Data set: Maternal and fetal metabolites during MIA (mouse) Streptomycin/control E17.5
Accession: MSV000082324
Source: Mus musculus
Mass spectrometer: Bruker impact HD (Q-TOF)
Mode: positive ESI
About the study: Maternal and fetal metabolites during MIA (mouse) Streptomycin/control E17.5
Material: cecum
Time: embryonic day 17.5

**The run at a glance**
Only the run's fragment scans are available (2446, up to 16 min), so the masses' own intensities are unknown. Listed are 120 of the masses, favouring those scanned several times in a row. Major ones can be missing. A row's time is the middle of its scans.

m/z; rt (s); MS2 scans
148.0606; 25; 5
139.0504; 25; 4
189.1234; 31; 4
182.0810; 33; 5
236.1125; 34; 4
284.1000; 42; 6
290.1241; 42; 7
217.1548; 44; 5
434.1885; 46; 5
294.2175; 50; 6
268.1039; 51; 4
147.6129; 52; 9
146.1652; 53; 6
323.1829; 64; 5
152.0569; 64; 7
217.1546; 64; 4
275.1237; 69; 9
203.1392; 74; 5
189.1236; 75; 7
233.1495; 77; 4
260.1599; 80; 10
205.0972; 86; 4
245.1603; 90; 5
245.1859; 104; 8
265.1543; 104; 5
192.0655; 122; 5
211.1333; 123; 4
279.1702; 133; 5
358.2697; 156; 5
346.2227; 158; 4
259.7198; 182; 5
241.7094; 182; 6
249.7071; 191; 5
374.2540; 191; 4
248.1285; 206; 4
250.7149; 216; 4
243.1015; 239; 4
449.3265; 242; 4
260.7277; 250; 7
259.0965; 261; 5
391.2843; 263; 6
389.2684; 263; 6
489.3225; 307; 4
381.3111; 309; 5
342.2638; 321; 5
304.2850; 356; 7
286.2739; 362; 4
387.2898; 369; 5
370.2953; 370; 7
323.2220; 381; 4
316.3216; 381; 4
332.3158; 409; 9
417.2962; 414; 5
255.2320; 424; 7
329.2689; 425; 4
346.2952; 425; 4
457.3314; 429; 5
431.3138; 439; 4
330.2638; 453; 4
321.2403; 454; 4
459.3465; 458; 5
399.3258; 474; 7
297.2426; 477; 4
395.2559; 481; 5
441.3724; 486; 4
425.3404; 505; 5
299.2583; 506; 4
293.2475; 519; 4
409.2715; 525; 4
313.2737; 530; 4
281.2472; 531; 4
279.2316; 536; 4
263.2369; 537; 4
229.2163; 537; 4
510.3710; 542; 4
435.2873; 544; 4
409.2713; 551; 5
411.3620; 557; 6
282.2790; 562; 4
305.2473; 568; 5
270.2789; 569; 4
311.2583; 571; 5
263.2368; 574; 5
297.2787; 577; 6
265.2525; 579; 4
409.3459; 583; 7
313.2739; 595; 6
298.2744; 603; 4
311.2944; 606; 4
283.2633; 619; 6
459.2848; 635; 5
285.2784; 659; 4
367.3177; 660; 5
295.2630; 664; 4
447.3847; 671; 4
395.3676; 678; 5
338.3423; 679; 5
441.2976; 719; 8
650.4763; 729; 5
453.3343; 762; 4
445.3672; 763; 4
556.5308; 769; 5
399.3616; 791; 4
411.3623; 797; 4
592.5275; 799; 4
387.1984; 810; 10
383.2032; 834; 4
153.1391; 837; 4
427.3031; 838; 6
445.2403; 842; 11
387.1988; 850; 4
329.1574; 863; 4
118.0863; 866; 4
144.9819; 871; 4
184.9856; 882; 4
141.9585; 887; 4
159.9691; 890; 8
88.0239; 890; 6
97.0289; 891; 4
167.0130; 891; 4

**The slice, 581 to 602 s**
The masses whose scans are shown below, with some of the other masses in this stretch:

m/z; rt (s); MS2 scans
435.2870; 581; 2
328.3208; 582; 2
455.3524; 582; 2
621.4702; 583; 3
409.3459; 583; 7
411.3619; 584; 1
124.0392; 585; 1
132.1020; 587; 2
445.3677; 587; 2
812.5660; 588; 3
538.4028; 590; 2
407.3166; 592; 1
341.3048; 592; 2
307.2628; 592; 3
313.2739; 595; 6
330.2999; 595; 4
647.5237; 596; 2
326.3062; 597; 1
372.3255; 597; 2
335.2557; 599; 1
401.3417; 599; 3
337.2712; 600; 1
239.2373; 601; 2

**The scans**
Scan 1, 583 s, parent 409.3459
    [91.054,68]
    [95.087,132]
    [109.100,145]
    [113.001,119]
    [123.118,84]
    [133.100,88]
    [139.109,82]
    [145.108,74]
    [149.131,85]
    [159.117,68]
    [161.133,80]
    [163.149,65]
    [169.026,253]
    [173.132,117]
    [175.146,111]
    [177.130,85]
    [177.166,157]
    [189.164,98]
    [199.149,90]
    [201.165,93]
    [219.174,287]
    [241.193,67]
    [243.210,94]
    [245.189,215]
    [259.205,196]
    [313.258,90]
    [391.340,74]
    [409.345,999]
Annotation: Best ion formula, uncertain: C29H45O+. A better scan would help confirm this.

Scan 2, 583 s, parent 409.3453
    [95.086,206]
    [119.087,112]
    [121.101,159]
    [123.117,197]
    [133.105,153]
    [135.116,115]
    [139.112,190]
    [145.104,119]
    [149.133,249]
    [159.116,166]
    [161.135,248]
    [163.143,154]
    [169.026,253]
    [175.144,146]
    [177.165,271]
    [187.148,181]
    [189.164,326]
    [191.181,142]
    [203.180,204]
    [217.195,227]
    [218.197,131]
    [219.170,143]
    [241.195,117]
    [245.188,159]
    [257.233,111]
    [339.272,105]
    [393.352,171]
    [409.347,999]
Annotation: Best ion formula, uncertain: C29H45O+. A better scan would help confirm this.

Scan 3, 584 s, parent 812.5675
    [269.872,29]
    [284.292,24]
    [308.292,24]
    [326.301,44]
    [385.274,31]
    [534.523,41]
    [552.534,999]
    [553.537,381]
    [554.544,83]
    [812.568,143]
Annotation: C41H83NO12P+; most likely C41H82NO12P as [M+H]+. No structure assigned.
Assigned peaks:
  812.568 C41H83NO12P+ precursor
  552.534 C35H70NO3+
  534.523 C35H68NO2+

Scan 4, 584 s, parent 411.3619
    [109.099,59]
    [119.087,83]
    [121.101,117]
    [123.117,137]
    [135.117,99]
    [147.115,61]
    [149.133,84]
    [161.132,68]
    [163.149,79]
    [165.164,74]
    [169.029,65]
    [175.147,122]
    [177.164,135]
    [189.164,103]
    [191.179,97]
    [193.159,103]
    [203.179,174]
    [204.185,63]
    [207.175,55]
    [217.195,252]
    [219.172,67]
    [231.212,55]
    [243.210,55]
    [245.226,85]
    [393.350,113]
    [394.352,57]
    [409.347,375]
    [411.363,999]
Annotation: Ion formula C29H47O+; adduct and structure open.
Assigned peaks:
  411.363 C29H47O+ precursor
  245.226 C18H29+
  217.195 C16H25+
  203.179 C15H23+
  193.159 C13H21O+
  191.179 C14H23+
  189.164 C14H21+
  177.164 C13H21+
  165.164 C12H21+
  163.149 C12H19+
  161.132 C12H17+
  149.133 C11H17+
  135.117 C10H15+
  123.117 C9H15+
  121.101 C9H13+
  119.087 C9H11+

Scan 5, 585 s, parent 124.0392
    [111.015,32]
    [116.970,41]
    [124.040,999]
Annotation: Ion formula C6H6NO2+; adduct and structure open. A better scan would help confirm this.

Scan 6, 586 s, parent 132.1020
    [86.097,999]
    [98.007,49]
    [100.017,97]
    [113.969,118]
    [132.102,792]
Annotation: C6H14NO2+; most likely C6H13NO2 as [M+H]+. No structure assigned.
Assigned peaks:
  132.102 C6H14NO2+ precursor
  86.097 C5H12N+ (CH2O2 lost)

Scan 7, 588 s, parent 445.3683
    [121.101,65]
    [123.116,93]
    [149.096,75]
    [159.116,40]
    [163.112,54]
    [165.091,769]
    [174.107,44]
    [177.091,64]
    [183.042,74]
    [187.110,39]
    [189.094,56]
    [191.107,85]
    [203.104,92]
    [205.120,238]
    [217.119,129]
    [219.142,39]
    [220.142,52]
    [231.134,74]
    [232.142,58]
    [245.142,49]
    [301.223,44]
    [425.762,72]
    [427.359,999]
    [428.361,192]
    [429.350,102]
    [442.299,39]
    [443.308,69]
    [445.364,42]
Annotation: Best ion formula, uncertain: C29H49O3+. A better scan would help confirm this.
Assigned peaks:
  445.364 C29H49O3+ precursor
  427.359 C29H47O2+ (H2O lost)
  191.107 C12H15O2+
  177.091 C11H13O2+
  165.091 C10H13O2+
  163.112 C11H15O+
  159.116 C12H15+
  149.096 C10H13O+
  121.101 C9H13+

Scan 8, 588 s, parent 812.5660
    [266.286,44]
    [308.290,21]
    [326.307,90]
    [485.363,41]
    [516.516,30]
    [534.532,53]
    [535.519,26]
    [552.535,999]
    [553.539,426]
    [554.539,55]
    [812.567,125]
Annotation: C41H83NO12P+; most likely C41H82NO12P as [M+H]+. No structure assigned.
Assigned peaks:
  812.567 C41H83NO12P+ precursor
  552.535 C35H70NO3+
  326.307 C20H40NO2+

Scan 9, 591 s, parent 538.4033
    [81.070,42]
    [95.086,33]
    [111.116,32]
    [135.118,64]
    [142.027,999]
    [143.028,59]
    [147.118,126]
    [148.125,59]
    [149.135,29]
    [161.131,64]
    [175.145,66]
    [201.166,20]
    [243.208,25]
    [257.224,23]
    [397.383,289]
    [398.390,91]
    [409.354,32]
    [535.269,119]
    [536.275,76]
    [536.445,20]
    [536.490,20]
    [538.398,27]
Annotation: C31H57NO4P+; most likely C31H56NO4P as [M+H]+. No structure assigned. Class: Steroids and steroid derivatives.
Assigned peaks:
  538.398 C31H57NO4P+ precursor
  397.383 C29H49+
  142.027 C2H9NO4P+
  135.118 C10H15+
  81.070 C6H9+

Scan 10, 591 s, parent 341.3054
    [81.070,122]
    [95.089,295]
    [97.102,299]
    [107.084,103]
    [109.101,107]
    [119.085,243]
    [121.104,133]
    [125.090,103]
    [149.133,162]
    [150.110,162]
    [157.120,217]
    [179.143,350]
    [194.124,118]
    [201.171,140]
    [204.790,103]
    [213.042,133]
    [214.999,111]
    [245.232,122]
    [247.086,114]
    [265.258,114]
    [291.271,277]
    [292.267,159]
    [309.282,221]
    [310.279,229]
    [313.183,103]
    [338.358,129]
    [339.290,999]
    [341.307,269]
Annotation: Best ion formula, uncertain: C21H41O3+.

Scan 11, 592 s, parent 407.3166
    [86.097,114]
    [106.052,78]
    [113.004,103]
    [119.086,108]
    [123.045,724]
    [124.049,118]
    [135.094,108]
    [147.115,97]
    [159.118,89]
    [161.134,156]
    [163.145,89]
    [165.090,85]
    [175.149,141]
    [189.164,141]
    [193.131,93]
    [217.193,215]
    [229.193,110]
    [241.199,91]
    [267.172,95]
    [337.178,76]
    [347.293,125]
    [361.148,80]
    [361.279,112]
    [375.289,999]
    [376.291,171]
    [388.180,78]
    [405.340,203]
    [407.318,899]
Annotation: Fragments with one fitting formula: 119.086 C9H11+, 86.097 C5H12N+.

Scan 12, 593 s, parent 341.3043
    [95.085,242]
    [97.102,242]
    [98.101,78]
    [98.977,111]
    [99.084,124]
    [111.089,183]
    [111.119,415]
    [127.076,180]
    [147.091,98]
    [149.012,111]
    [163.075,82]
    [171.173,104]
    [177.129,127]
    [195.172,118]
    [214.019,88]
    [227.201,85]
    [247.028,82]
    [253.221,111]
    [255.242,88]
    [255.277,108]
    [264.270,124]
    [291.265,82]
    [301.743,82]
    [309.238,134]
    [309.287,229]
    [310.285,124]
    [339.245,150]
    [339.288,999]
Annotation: Best ion formula, uncertain: C21H41O3+.

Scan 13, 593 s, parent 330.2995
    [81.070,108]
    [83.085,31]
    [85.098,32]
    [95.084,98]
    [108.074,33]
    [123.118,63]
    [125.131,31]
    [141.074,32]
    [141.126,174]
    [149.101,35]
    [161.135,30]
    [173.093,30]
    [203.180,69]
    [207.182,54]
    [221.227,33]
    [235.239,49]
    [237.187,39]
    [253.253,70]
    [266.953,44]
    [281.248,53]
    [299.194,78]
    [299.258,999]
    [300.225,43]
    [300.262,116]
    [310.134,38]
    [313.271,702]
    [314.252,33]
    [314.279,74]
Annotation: Best ion formula, uncertain: C19H40NO3+.
Possible structures for C19H36O3 [M+NH4]+ (probability):
  CCCCCCCCC1OC1CCCCCCCC(=O)OC 0.19
  methyl 14-[(2S,3R)-3-ethyloxiran-2-yl]tetradecanoate, CCC1OC1CCCCCCCCCCCCCC(=O)OC 0.06
  Methyl 3-oxooctadecanoate, CCCCCCCCCCCCCCCC(=O)CC(=O)OC 0.04
  not listed 0.71
Assigned peaks:
  299.258 C18H35O3+ (CH5N lost)
  281.248 C18H33O2+
  253.253 C17H33O+ (C2H7NO2 lost)
  81.070 C6H9+

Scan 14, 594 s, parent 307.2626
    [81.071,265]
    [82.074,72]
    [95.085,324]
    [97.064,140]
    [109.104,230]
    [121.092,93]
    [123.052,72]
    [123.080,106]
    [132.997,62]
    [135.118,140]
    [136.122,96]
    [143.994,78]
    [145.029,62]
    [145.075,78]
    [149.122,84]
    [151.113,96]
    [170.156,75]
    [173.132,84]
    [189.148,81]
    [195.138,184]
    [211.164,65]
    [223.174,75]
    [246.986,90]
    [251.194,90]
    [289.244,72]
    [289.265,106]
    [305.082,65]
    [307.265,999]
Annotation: Fragments with one fitting formula: 123.080 C8H11O+.

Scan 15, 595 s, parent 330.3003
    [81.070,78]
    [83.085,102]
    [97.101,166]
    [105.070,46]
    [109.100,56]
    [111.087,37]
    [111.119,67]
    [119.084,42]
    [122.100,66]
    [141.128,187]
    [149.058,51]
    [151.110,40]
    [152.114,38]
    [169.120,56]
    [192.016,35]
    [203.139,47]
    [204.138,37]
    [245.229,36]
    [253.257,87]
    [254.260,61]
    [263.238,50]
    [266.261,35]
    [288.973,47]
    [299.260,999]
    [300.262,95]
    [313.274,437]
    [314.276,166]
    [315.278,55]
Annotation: C19H40NO3+; most likely C19H36O3 as [M+NH4]+. No structure assigned.

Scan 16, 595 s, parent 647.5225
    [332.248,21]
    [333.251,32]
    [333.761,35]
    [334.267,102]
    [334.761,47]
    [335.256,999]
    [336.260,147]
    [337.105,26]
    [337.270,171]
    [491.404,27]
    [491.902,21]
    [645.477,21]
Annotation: Comes out with scan 15, and the two masses fit one molecule, C19H36O3, as [M+NH4]+ there and [2M+Na]+ here. The ion is then C38H72NaO6+.
Assigned peaks:
  337.270 C19H38NaO3+
  335.256 C19H36NaO3+
  334.267 C25H34+•

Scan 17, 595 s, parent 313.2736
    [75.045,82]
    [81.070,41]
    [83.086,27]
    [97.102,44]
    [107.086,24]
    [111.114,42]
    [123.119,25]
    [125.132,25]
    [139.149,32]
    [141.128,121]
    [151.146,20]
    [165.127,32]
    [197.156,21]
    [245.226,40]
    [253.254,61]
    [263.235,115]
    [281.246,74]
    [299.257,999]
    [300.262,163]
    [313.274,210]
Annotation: Elutes with scan 15, and together they fit one molecule, C19H36O3, as [M+NH4]+ there and [M+H]+ here. The ion is then C19H37O3+.
Assigned peaks:
  313.274 C19H37O3+ precursor
  299.257 C18H35O3+ (CH2 lost)
  253.254 C17H33O+ (C2H4O2 lost)
  245.226 C18H29+
  141.128 C9H17O+
  81.070 C6H9+
  75.045 C3H7O2+

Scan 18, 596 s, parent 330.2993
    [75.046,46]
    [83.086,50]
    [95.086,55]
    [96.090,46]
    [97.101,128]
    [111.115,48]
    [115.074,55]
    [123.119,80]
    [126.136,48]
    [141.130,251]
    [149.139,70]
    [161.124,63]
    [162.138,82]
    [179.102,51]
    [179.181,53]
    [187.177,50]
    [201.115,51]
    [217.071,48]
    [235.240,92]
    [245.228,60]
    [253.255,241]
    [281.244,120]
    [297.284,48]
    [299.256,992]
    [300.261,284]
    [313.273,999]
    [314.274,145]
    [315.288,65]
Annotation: C19H40NO3+; most likely C19H36O3 as [M+NH4]+. No structure assigned.

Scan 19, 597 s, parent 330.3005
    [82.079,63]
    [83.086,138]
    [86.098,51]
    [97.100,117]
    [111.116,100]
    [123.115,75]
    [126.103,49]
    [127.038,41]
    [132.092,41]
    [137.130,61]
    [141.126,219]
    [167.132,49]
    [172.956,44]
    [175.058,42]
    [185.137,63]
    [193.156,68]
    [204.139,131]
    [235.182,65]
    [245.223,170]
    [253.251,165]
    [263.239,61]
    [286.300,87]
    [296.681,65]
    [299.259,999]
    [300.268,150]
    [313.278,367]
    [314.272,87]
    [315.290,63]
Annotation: Ion formula C19H40NO3+; adduct and structure open.

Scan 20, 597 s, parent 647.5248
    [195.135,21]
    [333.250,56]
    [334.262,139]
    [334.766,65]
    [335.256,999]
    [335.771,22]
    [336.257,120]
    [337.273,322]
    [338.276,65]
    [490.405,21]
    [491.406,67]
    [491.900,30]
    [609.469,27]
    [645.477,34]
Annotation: Comes out with scan 15, and the two masses fit one molecule, C19H36O3, as [M+NH4]+ there and [2M+Na]+ here. The ion is then C38H72NaO6+.
Assigned peaks:
  491.406 C29H56NaO4+
  335.256 C19H36NaO3+

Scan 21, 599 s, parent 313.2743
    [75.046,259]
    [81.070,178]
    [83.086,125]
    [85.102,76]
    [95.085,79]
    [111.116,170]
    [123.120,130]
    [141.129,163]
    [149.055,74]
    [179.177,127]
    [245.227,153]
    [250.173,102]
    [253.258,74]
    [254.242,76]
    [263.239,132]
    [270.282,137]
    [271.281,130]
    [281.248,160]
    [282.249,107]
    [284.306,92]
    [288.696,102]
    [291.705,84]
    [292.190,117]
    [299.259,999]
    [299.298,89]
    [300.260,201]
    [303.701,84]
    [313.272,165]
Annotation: Elutes with scan 15, and together they fit one molecule, C19H36O3, as [M+NH4]+ there and [M+H]+ here. So this ion is probably C19H37O3+.
Assigned peaks:
  313.272 C19H37O3+ precursor
  299.259 C18H35O3+ (CH2 lost)
  281.248 C18H33O2+ (CH4O lost)
  245.227 C18H29+
  111.116 C8H15+
  83.086 C6H11+
  81.070 C6H9+

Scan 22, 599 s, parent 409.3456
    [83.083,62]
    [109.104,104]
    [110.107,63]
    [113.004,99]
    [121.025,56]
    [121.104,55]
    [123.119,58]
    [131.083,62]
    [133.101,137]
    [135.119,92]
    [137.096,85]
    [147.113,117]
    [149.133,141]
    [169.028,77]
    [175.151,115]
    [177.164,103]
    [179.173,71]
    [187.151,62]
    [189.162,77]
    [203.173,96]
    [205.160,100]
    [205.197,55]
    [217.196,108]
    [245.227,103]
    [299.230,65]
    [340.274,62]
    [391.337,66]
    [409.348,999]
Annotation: Best ion formula, uncertain: C29H45O+.

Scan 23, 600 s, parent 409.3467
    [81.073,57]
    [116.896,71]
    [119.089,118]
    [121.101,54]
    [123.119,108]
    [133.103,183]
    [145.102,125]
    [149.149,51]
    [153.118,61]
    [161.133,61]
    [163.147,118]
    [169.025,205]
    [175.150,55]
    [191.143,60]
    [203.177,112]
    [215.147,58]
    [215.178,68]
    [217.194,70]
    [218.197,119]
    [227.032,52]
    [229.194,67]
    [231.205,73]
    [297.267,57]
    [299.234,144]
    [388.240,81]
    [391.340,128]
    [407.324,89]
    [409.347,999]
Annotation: Fragments with one fitting formula: 169.025 C6H5N2O4+, 121.101 C9H13+.

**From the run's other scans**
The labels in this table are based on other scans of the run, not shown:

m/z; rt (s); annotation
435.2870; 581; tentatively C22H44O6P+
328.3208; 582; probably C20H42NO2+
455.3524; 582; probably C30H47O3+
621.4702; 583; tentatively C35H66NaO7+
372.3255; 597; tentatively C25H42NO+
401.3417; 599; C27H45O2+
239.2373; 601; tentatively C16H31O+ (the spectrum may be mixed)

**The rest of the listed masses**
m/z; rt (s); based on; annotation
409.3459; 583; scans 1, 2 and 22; tentatively C29H45O+
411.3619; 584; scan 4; C29H47O+
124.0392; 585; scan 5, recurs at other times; probably C6H6NO2+ (perhaps background, or a peak's tail)
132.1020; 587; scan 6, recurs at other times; probably C6H13NO2 [M+H]+ (perhaps background, or a peak's tail)
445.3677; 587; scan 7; tentatively C29H49O3+
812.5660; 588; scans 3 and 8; probably C41H82NO12P [M+H]+
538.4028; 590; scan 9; probably C31H56NO4P [M+H]+
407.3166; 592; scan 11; not assigned
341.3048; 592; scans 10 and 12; tentatively C21H41O3+
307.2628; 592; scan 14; not assigned
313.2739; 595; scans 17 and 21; probably C19H36O3 [M+H]+
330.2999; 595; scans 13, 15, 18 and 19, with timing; probably [M+NH4]+ of the molecule that gives 313.2739 (C19H36O3)
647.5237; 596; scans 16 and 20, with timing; probably [2M+Na]+ of the molecule that gives 313.2739 (C19H36O3)
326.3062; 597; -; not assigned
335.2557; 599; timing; probably [M+Na]+ of the molecule that gives 313.2739 (C19H36O3)
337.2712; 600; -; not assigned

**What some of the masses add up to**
- At 595 s, 4 masses probably come from one molecule, C19H36O3: 313.2739 [M+H]+, 335.2557 [M+Na]+, 330.2999 [M+NH4]+ and 647.5237 [2M+Na]+.